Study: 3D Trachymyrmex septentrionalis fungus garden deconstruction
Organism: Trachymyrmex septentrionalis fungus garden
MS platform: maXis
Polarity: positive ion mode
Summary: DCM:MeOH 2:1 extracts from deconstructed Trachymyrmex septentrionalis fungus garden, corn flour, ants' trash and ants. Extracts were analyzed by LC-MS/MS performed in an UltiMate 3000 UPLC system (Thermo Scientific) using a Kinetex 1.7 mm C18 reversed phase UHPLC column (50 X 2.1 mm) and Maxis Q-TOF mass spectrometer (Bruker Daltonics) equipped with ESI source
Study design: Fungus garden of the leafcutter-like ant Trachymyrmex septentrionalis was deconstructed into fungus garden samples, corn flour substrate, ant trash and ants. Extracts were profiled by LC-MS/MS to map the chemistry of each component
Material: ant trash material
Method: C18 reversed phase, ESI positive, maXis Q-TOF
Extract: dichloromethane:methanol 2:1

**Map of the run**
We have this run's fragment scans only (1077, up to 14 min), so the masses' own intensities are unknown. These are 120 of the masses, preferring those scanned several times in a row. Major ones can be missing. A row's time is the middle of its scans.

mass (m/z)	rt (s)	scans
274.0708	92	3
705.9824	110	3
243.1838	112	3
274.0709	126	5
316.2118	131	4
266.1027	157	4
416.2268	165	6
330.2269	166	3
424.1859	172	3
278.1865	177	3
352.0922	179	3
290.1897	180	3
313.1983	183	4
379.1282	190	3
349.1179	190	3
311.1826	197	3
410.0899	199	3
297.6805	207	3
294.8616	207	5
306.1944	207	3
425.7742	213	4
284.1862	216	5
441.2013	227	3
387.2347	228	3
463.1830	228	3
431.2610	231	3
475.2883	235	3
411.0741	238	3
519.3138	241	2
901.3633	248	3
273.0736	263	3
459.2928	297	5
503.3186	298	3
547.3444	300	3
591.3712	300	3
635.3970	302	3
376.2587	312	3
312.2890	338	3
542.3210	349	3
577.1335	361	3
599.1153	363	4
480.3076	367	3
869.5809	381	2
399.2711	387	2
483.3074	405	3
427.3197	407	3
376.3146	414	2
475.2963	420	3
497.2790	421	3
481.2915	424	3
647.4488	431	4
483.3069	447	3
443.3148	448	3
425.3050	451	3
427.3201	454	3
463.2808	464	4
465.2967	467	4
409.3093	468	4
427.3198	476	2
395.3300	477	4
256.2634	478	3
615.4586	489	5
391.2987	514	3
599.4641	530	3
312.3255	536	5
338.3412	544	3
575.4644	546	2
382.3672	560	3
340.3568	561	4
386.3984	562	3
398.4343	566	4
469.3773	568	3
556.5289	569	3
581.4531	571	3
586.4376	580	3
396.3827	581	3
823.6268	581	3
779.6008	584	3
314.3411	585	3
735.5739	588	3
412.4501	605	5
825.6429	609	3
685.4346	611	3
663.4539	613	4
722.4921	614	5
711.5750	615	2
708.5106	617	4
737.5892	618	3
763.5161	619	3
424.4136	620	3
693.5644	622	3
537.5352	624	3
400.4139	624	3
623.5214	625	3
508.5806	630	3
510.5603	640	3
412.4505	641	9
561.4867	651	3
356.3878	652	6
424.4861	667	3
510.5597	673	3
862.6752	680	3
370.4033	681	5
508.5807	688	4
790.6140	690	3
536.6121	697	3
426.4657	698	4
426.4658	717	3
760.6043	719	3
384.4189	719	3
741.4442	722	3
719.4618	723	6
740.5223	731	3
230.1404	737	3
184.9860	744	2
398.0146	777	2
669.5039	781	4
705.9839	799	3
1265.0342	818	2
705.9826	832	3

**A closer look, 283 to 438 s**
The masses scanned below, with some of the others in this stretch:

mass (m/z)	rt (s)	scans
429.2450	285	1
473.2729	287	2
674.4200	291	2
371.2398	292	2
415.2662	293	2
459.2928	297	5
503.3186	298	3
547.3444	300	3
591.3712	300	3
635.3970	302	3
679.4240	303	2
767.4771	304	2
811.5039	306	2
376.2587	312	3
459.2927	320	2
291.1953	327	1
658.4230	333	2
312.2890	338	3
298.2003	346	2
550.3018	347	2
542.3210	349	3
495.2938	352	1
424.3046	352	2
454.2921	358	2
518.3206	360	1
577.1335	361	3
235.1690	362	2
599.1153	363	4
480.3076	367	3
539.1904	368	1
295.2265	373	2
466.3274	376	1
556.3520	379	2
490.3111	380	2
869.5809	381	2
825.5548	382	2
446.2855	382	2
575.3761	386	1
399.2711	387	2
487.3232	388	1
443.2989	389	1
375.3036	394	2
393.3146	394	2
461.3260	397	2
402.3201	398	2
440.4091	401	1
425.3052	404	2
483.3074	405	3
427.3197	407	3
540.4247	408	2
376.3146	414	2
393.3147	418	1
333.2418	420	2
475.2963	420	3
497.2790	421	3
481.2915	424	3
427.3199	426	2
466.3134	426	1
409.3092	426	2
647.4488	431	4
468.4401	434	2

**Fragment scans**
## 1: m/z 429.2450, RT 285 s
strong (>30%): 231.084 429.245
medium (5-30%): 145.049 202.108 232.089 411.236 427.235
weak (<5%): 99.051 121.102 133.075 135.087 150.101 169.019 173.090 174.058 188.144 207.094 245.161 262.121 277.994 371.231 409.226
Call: Mass differences fit H2O to 411.236. Low-mass fragments fit 121.102 C9H13+. Formula: undetermined. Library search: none.

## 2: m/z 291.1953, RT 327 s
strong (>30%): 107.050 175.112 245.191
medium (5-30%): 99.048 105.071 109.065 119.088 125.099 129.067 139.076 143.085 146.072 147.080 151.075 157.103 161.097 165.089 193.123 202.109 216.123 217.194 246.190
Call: Composition C18H27O3+; not identified further.
Annotated peaks: m/z 105.071 C8H9+; m/z 107.050 C7H7O+; m/z 109.065 C7H9O+; m/z 139.076 C8H11O2+; m/z 143.085 C11H11+; m/z 146.072 C10H10O+•; m/z 147.080 C10H11O+; m/z 151.075 C9H11O2+; m/z 157.103 C12H13+; m/z 161.097 C11H13O+; m/z 175.112 C12H15O+; m/z 193.123 C12H17O2+; m/z 245.191 C17H25O+

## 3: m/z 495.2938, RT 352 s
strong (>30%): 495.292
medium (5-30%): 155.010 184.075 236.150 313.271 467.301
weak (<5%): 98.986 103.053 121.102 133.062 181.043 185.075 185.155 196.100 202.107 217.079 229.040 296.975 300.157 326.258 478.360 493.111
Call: Mass differences fit CO to 467.301. Low-mass fragments fit 121.102 C9H13+. Formula: undetermined. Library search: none.

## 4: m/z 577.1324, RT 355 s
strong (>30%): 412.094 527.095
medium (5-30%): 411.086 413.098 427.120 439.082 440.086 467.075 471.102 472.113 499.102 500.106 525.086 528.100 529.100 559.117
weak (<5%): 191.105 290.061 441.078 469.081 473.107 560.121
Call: Best ion formula, uncertain: C30H25O12+. This ion alone may not settle the call.

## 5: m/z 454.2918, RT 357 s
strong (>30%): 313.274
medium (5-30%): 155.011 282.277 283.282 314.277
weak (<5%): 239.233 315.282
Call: [M+H]+ of LPE 16:0, C21H44NO7P (rule-based lipid annotation).
Annotated peaks: m/z 155.011 C3H8O5P+; m/z 313.274 C19H37O3+

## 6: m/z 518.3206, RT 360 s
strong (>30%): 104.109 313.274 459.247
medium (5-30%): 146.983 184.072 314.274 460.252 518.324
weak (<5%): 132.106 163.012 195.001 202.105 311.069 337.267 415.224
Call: [M+Na]+ of LPC 16:0, C24H50NO7P.
Annotated peaks: m/z 146.983 C2H5NaO4P+; m/z 313.274 C19H37O3+; m/z 459.247 C21H41NaO7P+; m/z 518.324 C24H50NNaO7P+ precursor

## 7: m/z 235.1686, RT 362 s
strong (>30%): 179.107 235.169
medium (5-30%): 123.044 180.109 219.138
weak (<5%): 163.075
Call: Best structure, with high confidence: 3,5-Ditert-butyl-4-hydroxybenzaldehyde, CC(C)(C)c1cc(C=O)cc(C(C)(C)C)c1O (C15H22O2, [M+H]+).
Annotated peaks: m/z 123.044 C7H7O2+; m/z 179.107 C11H15O2+ (piece *c1cc(C=O)cc(C(C)(C)C)c1O); m/z 219.138 C14H19O2+
Ranked candidates for C15H22O2 [M+H]+: 3,5-Ditert-butyl-4-hydroxybenzaldehyde, CC(C)(C)c1cc(C=O)cc(C(C)(C)C)c1O: 91%; 3,5-Di-tert-butylsalicylaldehyde, CC(C)(C)c1cc(C=O)c(O)c(C(C)(C)C)c1: 5%; something else: 4%

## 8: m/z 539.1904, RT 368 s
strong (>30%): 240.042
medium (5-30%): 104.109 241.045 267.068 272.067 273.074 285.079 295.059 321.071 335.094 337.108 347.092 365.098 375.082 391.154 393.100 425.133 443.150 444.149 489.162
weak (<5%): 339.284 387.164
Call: C29H31O10+; most likely C29H30O10 as [M+H]+. No structure assigned.
Annotated peaks: m/z 240.042 C14H8O4+•; m/z 267.068 C16H11O4+; m/z 272.067 C15H12O5+•; m/z 335.094 C20H15O5+; m/z 337.108 C20H17O5+; m/z 347.092 C21H15O5+; m/z 391.154 C24H23O5+; m/z 393.100 C22H17O7+; m/z 443.150 C27H23O6+
Ranked candidates for C29H30O10 [M+H]+: Bisorbicillchaetone A, CC=CCCC(=O)C1=C(O)C2(C)C(=O)C(C)(O)C1C1C2c2oc3cc(C)cc(O)c3c(=O)c2C1(O)C(=O)OC: 16%; something else: 84%

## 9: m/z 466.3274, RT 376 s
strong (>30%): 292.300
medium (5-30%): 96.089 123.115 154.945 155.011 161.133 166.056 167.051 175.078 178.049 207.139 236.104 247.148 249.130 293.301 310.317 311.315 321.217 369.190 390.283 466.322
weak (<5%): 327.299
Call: Likely the lipid LPE O-18:1 (C23H48NO6P, [M+H]+).
Annotated peaks: m/z 155.011 C3H8O5P+; m/z 161.133 C12H17+; m/z 207.139 C13H19O2+; m/z 236.104 C9H19NO4P+; m/z 292.300 C20H38N+

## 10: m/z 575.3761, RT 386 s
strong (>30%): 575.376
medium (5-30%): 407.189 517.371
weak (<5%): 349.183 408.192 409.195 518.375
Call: C28H56NaO10+; most likely C28H56O10 as [M+Na]+. No structure assigned.
Annotated peaks: m/z 349.183 C14H30NaO8+; m/z 407.189 C16H32NaO10+; m/z 517.371 C26H54NaO8+; m/z 575.376 C28H56NaO10+ precursor
Ranked candidates for C28H56O10 [M+Na]+: CCCCCCCCCCCCOCCOCCOCCOCCOCCOCCOCCOCC(=O)O: 45%; CCCCCCCCCCCCOC(=O)COCCOCCOCCOCCOCCOCCOCCO (in silico): 5%; something else: 50%

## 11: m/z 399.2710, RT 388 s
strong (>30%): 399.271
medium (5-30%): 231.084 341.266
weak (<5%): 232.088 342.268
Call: C20H40NaO6+; most likely C20H40O6 as [M+Na]+. No structure assigned.
Annotated peaks: m/z 231.084 C8H16NaO6+; m/z 341.266 C18H38NaO4+; m/z 399.271 C20H40NaO6+ precursor
Ranked candidates for C20H40O6 [M+Na]+: 2-[2-[2-(2-dodecoxyethoxy)ethoxy]ethoxy]acetic acid, CCCCCCCCCCCCOCCOCCOCCOCC(=O)O: 12%; something else: 88%

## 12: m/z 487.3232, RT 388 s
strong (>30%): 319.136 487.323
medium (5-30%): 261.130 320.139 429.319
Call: C24H48NaO8+; most likely C24H48O8 as [M+Na]+. No structure assigned.
Annotated peaks: m/z 261.130 C10H22NaO6+; m/z 319.136 C12H24NaO8+; m/z 429.319 C22H46NaO6+; m/z 487.323 C24H48NaO8+ precursor
Ranked candidates for C24H48O8 [M+Na]+: 3,6,9,12,15,18-Hexaoxatriacontanoic acid, CCCCCCCCCCCCOCCOCCOCCOCCOCCOCC(=O)O: 12%; CCCCCCCCCCCCOC(=O)COCCOCCOCCOCCOCCO (in silico): 5%; something else: 83%

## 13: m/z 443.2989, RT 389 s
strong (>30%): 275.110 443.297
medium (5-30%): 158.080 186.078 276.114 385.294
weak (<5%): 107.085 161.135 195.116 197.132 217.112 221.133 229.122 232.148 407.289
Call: Best ion formula, uncertain: C22H44NaO7+.
Annotated peaks: m/z 275.110 C10H20NaO7+; m/z 385.294 C20H42NaO5+; m/z 443.297 C22H44NaO7+ precursor
Ranked candidates for C22H44O7 [M+Na]+: 3,6,9,12,15-Pentaoxaheptacosanoicacid, CCCCCCCCCCCCOCCOCCOCCOCCOCC(=O)O: 38%; something else: 62%

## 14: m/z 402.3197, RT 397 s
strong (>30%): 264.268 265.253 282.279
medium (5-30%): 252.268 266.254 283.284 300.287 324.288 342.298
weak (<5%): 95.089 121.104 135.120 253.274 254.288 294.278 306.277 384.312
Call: C22H44NO5+; most likely C22H43NO5 as [M+H]+. No structure assigned.
Annotated peaks: m/z 252.268 C17H34N+; m/z 264.268 C18H34N+; m/z 265.253 C18H33O+; m/z 282.279 C18H36NO+; m/z 384.312 C22H42NO4+
Ranked candidates for C22H43NO5 [M+H]+: CCCCCCCCCCCCCCC(OC(C)=O)C(O)C(CO)NC(C)=O: 18%; CCCCCCCCCCCCCCC(O)C(OC(C)=O)C(CO)NC(C)=O: 8%; CCCCCCCCCCCCCCC(OC(C)=O)C(OC(C)=O)C(N)CO: 4%; CCCCCCCCCCCCCCC(O)C(O)C(CO)N(C(C)=O)C(C)=O: 4%; something else: 66%

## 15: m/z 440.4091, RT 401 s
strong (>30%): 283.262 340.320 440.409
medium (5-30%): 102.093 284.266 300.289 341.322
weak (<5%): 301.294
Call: C27H54NO3+; most likely C27H53NO3 as [M+H]+. No structure assigned.
Annotated peaks: m/z 283.262 C18H35O2+; m/z 340.320 C21H42NO2+; m/z 440.409 C27H54NO3+ precursor
Ranked candidates for C27H53NO3 [M+H]+: CCCCCCCCCCCCCCCC(=O)OCCN1C(C)(C)CC(O)CC1(C)C (in silico): 20%; something else: 80%

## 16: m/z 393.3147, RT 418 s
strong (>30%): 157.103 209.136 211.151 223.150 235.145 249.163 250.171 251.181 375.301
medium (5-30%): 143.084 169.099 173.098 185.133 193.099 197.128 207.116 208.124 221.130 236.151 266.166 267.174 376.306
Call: Formula: undetermined. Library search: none.

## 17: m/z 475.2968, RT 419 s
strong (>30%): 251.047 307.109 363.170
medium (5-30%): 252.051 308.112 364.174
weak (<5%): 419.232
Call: Best ion formula, uncertain: C28H44O4P+. The call may need more than this one scan.

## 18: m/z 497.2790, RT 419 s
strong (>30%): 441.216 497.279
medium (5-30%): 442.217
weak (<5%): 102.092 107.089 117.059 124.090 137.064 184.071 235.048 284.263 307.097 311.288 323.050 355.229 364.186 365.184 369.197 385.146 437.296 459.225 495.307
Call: [M+H]+ of C24H40N4O5S; best candidate, uncertain: Cc1c(C)c(S(=O)(=O)NC(N)=NCCCC(N)C(=O)OC(C)(C)C)c(C)c2c1OC(C)(C)CC2. This scan alone may not settle the call.
Annotated peaks: m/z 102.092 C5H12NO+; m/z 235.048 C9H7N4O4+; m/z 365.184 C17H25N4O5+; m/z 441.216 C20H33N4O5S+; m/z 497.279 C24H41N4O5S+ precursor
Ranked candidates for C24H40N4O5S [M+H]+: Cc1c(C)c(S(=O)(=O)NC(N)=NCCCC(N)C(=O)OC(C)(C)C)c(C)c2c1OC(C)(C)CC2: 54%; something else: 46%

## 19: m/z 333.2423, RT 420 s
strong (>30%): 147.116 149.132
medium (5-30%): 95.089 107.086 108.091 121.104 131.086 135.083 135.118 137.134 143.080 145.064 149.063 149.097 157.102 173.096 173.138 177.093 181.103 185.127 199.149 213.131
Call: Composition C21H33O3+; not identified further.

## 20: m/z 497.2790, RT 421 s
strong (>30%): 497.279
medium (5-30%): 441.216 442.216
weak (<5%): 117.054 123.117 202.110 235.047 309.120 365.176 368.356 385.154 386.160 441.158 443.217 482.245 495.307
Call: [M+H]+ of C24H40N4O5S; best candidate, uncertain: Cc1c(C)c(S(=O)(=O)NC(N)=NCCCC(N)C(=O)OC(C)(C)C)c(C)c2c1OC(C)(C)CC2. This scan alone may not settle the call.
Annotated peaks: m/z 123.117 C9H15+; m/z 235.047 C9H7N4O4+; m/z 309.120 C13H17N4O5+; m/z 385.154 C16H25N4O5S+; m/z 441.216 C20H33N4O5S+; m/z 497.279 C24H41N4O5S+ precursor
Ranked candidates for C24H40N4O5S [M+H]+: Cc1c(C)c(S(=O)(=O)NC(N)=NCCCC(N)C(=O)OC(C)(C)C)c(C)c2c1OC(C)(C)CC2: 54%; something else: 46%

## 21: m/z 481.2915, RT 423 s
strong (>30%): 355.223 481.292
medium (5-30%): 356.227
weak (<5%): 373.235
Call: Best ion formula, uncertain: C28H42NaO5+. This scan alone may not settle the call.

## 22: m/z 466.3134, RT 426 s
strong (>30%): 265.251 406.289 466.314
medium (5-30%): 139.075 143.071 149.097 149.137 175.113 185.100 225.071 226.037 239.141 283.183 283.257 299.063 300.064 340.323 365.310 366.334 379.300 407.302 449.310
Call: Best ion formula, uncertain: C24H45NNaO6+. This scan alone may not settle the call.

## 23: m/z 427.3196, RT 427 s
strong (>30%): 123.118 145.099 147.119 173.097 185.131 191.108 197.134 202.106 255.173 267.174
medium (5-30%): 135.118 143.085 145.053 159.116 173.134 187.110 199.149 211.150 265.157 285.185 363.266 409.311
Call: Composition C28H43O3+; not identified further.
Annotated peaks: m/z 123.118 C9H15+; m/z 135.118 C10H15+; m/z 143.085 C11H11+; m/z 159.116 C12H15+; m/z 173.097 C12H13O+; m/z 173.134 C13H17+; m/z 191.108 C12H15O2+; m/z 197.134 C15H17+; m/z 199.149 C15H19+; m/z 211.150 C16H19+; m/z 267.174 C19H23O+; m/z 285.185 C19H25O2+; m/z 409.311 C28H41O2+

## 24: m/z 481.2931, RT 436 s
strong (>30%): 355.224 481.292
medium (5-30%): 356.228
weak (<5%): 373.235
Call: C28H42NaO5+; most likely C28H42O5 as [M+Na]+. No structure assigned.
Annotated peaks: m/z 355.224 C21H32NaO3+; m/z 373.235 C21H34NaO4+; m/z 481.292 C28H42NaO5+ precursor

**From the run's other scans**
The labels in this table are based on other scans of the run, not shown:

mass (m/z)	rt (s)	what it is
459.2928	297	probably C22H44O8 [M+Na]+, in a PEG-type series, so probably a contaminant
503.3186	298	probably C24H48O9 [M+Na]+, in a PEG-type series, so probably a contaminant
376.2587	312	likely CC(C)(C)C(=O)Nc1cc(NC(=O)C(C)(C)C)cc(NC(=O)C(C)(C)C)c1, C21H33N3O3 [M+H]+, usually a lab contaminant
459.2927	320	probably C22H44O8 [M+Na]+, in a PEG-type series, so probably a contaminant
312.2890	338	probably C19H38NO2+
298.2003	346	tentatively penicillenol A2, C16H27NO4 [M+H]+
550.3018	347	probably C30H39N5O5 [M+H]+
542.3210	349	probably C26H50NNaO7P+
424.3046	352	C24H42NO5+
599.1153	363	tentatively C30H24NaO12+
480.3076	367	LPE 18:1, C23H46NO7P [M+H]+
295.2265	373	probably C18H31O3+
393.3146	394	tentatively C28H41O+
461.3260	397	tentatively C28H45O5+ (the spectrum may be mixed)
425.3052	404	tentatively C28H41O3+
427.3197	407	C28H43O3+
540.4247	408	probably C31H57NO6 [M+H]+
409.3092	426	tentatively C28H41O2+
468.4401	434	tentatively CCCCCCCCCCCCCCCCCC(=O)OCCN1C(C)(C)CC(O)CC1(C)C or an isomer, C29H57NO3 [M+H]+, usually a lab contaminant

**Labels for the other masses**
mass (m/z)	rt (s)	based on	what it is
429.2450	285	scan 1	unassigned
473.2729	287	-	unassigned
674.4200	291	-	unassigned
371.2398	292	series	likely a PEG-type polymer or detergent, one of a series with steps of C2H4O
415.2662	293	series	likely a PEG-type polymer or detergent, one of a series with steps of C2H4O
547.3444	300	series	likely a PEG-type polymer or detergent, one of a series with steps of C2H4O
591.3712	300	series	likely a PEG-type polymer or detergent, one of a series with steps of C2H4O
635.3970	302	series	likely a PEG-type polymer or detergent, one of a series with steps of C2H4O
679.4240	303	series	likely a PEG-type polymer or detergent, one of a series with steps of C2H4O
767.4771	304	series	likely a PEG-type polymer or detergent, one of a series with steps of C2H4O
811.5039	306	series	likely a PEG-type polymer or detergent, one of a series with steps of C2H4O
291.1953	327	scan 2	C18H27O3+
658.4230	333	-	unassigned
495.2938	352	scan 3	unassigned
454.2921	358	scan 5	LPE 16:0, C21H44NO7P [M+H]+
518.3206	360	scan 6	LPC 16:0, C24H50NO7P [M+Na]+
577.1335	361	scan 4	tentatively C30H25O12+
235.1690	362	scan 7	3,5-Ditert-butyl-4-hydroxybenzaldehyde, C15H22O2 [M+H]+, usually a lab contaminant
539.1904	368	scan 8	probably C29H30O10 [M+H]+
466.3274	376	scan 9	likely LPE O-18:1, C23H48NO6P [M+H]+
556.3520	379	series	likely a PEG-type polymer or detergent, one of a series with steps of C2H4O
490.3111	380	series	likely a PEG-type polymer or detergent, one of a series with steps of C2H4O
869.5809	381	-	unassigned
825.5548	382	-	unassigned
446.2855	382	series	likely a PEG-type polymer or detergent, one of a series with steps of C2H4O
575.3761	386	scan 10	probably C28H56O10 [M+Na]+
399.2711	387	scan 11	probably C20H40O6 [M+Na]+
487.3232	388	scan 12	probably C24H48O8 [M+Na]+
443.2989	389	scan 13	tentatively C22H44NaO7+
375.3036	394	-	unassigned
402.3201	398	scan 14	probably C22H43NO5 [M+H]+
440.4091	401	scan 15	probably C27H53NO3 [M+H]+
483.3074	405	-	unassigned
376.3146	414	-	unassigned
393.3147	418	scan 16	unassigned
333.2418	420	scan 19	probably C21H33O3+
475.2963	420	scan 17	tentatively C28H44O4P+
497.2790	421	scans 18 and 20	tentatively Cc1c(C)c(S(=O)(=O)NC(N)=NCCCC(N)C(=O)OC(C)(C)C)c(C)c2c1OC(C)(C)CC2, C24H40N4O5S [M+H]+
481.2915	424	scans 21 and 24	probably C28H42O5 [M+Na]+
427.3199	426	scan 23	C28H43O3+
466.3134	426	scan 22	tentatively C24H45NNaO6+
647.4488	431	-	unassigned